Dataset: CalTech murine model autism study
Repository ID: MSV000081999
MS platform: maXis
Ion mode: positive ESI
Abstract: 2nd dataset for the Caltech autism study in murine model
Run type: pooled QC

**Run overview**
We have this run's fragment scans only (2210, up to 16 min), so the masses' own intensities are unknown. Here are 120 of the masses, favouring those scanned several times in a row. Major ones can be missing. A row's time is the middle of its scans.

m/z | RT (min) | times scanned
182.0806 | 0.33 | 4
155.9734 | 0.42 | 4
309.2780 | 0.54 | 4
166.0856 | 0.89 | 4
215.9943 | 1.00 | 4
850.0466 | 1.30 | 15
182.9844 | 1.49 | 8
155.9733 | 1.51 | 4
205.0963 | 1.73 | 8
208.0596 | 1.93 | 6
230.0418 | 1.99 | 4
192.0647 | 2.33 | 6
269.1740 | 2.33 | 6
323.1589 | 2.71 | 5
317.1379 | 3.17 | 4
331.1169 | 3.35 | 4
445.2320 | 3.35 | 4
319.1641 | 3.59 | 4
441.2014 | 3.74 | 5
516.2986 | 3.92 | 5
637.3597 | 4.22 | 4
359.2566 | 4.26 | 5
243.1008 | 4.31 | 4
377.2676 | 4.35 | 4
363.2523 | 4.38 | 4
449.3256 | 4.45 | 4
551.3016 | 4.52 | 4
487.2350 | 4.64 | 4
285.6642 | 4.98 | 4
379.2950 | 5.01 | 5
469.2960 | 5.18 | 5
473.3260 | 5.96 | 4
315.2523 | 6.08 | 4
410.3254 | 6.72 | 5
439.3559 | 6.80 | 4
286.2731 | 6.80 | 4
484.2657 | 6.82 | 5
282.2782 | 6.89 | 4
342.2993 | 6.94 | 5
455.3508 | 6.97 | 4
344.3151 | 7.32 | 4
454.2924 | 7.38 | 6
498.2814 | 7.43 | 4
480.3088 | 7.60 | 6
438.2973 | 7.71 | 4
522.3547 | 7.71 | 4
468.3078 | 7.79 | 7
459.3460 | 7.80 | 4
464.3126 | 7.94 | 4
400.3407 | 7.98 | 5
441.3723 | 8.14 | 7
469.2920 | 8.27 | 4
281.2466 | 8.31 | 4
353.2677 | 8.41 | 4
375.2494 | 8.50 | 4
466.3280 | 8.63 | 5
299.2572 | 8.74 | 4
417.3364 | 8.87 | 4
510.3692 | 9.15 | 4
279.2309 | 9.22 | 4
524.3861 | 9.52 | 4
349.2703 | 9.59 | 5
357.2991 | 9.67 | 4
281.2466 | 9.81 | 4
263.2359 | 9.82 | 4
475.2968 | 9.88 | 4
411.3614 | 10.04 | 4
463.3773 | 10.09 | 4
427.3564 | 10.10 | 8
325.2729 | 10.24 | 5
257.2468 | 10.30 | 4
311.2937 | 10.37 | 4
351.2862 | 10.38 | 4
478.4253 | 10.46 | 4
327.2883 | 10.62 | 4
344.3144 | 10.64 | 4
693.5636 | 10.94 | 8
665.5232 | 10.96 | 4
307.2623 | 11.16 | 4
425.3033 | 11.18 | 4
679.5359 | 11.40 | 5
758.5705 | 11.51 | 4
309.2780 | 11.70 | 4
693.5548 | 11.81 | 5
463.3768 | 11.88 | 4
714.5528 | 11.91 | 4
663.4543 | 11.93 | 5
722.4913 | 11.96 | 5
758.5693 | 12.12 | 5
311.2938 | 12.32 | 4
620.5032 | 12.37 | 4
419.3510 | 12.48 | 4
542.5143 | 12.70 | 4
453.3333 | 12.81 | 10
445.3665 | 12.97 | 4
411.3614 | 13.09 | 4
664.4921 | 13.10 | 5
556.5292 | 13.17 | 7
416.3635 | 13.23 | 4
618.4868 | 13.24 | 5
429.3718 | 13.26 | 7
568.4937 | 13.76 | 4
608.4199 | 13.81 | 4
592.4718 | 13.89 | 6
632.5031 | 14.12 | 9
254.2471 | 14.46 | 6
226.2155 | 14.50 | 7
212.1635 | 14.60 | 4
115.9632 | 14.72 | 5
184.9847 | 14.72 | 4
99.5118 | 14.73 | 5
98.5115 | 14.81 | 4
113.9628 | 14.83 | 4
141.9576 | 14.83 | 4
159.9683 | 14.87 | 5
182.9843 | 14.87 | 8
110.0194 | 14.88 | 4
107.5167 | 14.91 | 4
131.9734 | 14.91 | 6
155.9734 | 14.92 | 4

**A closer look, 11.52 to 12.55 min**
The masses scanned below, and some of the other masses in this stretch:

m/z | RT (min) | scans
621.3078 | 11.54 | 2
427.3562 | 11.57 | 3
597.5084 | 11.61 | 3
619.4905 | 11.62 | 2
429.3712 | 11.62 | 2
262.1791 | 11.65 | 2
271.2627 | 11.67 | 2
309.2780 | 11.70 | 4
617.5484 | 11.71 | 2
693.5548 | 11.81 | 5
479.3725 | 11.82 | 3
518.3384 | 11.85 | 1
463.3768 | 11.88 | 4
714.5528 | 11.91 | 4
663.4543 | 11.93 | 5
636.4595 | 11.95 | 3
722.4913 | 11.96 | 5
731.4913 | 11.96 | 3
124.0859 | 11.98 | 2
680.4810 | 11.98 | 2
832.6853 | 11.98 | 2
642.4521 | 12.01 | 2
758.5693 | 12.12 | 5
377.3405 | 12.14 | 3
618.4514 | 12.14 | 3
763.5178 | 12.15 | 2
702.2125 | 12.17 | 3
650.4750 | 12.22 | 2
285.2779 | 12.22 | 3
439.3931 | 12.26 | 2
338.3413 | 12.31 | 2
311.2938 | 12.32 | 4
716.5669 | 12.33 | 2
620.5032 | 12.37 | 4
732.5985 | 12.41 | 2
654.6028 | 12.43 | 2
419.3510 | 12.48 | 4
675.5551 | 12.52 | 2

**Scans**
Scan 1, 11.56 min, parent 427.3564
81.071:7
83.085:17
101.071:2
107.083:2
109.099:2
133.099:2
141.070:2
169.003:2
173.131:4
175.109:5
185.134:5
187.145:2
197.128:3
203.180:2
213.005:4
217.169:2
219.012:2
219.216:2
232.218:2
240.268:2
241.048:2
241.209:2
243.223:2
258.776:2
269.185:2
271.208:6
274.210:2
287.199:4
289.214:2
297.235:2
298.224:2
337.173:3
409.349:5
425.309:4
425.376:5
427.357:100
Ion formula probably C29H47O2+.

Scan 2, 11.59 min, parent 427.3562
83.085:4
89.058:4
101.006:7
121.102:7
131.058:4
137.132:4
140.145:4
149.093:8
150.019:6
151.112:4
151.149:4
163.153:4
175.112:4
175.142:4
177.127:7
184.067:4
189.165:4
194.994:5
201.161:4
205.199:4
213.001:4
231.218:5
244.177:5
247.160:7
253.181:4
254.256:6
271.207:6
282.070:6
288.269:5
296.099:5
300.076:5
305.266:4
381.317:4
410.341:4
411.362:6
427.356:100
Ion formula probably C29H47O2+.

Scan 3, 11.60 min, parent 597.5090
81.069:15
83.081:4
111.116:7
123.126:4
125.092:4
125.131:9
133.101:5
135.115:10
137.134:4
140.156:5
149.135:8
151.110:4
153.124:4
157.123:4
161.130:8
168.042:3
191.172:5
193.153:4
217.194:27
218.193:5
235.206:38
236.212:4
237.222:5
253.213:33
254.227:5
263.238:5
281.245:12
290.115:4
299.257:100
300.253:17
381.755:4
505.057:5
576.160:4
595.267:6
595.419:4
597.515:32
Ion formula probably C36H69O6+. Another ion of the same compound would help confirm this. Estimated probability 0.65.
Peak formulas, by exact mass:
  m/z 81.069 C6H9+
  m/z 111.116 C8H15+
  m/z 133.101 C10H13+
  m/z 217.194 C16H25+
  m/z 235.206 C16H27O+
  m/z 281.245 C18H33O2+
  m/z 299.257 C18H35O3+

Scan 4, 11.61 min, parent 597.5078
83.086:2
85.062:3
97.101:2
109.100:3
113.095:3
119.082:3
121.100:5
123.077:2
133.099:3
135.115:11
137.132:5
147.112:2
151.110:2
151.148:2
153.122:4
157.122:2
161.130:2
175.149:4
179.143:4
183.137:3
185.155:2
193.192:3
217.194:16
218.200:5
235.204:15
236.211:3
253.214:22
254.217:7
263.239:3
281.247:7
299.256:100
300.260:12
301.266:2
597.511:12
Ion formula probably C36H69O6+. Estimated probability 0.81.
Peak formulas, by exact mass:
  m/z 121.100 C9H13+
  m/z 135.115 C10H15+
  m/z 137.132 C10H17+
  m/z 217.194 C16H25+
  m/z 235.204 C16H27O+
  m/z 253.214 C16H29O2+
  m/z 281.247 C18H33O2+
  m/z 299.256 C18H35O3+
  m/z 597.511 C36H69O6+ (precursor)

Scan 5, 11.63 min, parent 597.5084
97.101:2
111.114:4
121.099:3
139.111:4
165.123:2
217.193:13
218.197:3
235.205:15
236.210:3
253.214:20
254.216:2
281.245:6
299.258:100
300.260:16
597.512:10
Ion formula probably C36H69O6+. Estimated probability 0.81.
Peak formulas, by exact mass:
  m/z 217.193 C16H25+
  m/z 235.205 C16H27O+
  m/z 253.214 C16H29O2+
  m/z 281.245 C18H33O2+
  m/z 299.258 C18H35O3+
  m/z 597.512 C36H69O6+ (precursor)

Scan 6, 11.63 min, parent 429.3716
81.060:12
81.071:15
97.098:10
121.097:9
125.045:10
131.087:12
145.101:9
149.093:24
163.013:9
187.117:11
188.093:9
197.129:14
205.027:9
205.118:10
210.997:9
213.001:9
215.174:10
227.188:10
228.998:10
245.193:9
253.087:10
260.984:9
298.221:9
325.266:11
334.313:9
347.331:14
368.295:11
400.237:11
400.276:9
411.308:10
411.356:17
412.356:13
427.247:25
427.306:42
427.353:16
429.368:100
By mass alone: 145.101 C11H13+, 121.097 C4H13N2O2+.

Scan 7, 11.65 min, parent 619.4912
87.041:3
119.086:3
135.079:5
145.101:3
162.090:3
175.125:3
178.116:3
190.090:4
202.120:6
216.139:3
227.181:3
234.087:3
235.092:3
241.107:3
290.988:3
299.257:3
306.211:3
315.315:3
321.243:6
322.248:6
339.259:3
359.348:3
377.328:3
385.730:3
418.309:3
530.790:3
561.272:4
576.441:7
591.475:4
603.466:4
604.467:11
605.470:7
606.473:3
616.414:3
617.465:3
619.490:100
Ion formula probably C36H68NaO6+. A better scan would help confirm this.

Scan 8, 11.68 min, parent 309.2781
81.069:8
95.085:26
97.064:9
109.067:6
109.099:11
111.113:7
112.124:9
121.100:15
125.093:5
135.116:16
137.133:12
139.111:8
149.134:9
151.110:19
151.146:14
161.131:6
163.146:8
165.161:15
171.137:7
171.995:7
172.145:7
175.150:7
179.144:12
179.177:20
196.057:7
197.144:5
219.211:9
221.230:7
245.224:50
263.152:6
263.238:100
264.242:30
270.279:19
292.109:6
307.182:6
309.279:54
Ion formula C20H37O2+; adduct and structure open. A better scan would help confirm this.

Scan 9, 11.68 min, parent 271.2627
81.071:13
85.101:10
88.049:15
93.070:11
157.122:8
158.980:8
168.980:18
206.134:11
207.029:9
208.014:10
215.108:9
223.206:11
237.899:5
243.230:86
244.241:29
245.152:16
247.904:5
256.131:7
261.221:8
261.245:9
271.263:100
Ion C17H35O2+, likely [M+H]+ of C17H34O2; structure open.

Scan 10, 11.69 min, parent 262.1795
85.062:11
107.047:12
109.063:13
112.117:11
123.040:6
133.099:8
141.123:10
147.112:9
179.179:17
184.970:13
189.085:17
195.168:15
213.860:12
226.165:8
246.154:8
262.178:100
Ion formula probably C16H24NO2+.

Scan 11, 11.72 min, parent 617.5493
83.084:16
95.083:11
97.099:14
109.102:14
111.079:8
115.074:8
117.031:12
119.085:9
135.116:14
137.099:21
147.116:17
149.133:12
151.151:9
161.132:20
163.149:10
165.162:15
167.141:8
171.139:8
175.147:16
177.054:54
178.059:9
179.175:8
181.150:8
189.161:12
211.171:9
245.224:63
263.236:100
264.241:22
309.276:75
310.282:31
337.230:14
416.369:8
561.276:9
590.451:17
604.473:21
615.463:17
Ion formula probably C40H73O4+. Another ion of the same compound would help confirm this.

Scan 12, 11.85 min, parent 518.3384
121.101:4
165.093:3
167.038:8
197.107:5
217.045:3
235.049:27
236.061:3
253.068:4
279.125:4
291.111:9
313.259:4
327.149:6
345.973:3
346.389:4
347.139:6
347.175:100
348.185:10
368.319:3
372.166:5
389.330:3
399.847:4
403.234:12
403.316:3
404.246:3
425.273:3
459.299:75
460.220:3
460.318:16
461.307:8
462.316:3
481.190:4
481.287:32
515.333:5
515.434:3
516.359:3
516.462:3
Ion formula probably C30H49NO4P+. A better scan would help confirm this. Estimated probability 0.73.
Peak formulas, by exact mass:
  m/z 347.139 C19H24O4P+ (loss of C11H25N)
  m/z 347.175 C20H28O3P+ (loss of C10H21NO)
  m/z 348.185 C20H29O3P+•
  m/z 459.299 C28H44O3P+ (loss of C2H5NO)
Candidates for C30H45O4P [M+NH4]+, with the chance of each:
  0.12 CC(=O)OP(Oc1ccc(C(C)(C)C)cc1C(C)(C)C)Oc1ccc(C(C)(C)C)cc1C(C)(C)C (in silico)
  0.88 other

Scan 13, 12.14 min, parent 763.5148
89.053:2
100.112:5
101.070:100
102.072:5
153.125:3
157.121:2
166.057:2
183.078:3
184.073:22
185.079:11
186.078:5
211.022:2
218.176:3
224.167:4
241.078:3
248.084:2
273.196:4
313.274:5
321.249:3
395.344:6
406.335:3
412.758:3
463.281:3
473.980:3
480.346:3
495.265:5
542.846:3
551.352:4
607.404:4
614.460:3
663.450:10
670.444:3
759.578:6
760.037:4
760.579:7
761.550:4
By mass alone: 101.070 C4H9N2O+, 100.112 C6H14N+.

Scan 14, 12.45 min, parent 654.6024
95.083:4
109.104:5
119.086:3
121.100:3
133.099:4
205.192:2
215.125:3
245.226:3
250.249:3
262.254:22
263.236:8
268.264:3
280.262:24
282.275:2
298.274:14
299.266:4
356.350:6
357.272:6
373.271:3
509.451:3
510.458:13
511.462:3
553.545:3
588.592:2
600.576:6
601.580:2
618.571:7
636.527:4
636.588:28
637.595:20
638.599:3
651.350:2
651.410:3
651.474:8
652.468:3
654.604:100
Ion C40H80NO5+, likely [M+H]+ of C40H79NO5; structure open.

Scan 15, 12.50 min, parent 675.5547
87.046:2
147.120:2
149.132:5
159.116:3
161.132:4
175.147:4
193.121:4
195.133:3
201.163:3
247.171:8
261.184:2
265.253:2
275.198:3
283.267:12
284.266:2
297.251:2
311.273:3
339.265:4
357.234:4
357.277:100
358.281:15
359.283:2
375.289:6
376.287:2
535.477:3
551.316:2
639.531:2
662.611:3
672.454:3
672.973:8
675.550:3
Ion C42H75O6+, likely [M+H]+ of C42H74O6; structure open. Estimated probability 0.86. Class: Steroids and steroid derivatives.
Peak formulas, by exact mass:
  m/z 149.132 C11H17+
  m/z 357.277 C24H37O2+
  m/z 375.289 C24H39O3+
Candidates for C42H74O6 [M+H]+, with the chance of each:
  0.08 CCCCCCC(O)CCCCCCCCCCC(=O)OC1CCC2(C)C(CCC3C2CC(O)C2(C)C(C(C)CCC(=O)O)CCC32)C1 (in silico)
  0.06 CCCCCCC(O)CCCCCCCCCCC(=O)OC1CCC2(C)C(C1)CC(O)C1C2CCC2(C)C(C(C)CCC(=O)O)CCC12 (in silico)
  0.86 other

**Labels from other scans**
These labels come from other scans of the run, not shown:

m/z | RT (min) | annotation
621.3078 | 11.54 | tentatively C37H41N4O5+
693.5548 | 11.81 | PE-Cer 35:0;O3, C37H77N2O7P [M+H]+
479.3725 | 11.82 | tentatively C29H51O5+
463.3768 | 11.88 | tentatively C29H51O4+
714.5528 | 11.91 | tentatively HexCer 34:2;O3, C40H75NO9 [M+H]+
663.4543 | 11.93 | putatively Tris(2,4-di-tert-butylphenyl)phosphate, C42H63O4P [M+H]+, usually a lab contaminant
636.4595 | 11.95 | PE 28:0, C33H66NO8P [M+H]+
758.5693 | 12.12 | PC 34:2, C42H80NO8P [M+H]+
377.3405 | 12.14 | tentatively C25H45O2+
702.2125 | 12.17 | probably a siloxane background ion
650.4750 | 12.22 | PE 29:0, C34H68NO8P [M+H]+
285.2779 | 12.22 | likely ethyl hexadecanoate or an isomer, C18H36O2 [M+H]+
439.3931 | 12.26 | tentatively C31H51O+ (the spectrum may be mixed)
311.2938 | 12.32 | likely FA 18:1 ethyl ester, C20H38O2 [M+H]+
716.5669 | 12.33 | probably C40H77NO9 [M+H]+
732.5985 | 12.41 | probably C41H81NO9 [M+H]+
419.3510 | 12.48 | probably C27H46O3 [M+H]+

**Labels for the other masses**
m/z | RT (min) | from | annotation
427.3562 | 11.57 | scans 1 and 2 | tentatively C29H47O2+
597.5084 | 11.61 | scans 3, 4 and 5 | tentatively C36H69O6+
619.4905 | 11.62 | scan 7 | tentatively C36H68NaO6+
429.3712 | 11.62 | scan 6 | not assigned
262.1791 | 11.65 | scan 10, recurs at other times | tentatively C16H24NO2+ (perhaps background, or a peak's tail)
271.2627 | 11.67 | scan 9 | probably C17H34O2 [M+H]+
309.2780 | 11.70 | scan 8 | probably C20H37O2+
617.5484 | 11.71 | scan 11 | tentatively C40H73O4+
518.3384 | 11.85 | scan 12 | tentatively C30H49NO4P+
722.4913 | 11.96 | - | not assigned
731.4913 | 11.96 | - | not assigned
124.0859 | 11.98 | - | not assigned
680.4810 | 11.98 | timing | probably [M+NH4]+ of the molecule that gives 663.4543 (putatively Tris(2,4-di-tert-butylphenyl)phosphate), usually a lab contaminant
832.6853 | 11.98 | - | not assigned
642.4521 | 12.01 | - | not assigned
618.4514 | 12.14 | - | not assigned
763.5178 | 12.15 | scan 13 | not assigned
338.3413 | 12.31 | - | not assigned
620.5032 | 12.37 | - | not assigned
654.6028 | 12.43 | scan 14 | probably C40H79NO5 [M+H]+
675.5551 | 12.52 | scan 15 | probably C42H74O6 [M+H]+

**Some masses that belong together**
- At 11.93 min, 2 masses probably come from one molecule, putatively Tris(2,4-di-tert-butylphenyl)phosphate (C42H63O4P), usually a lab contaminant: 663.4543 [M+H]+ and 680.4810 [M+NH4]+.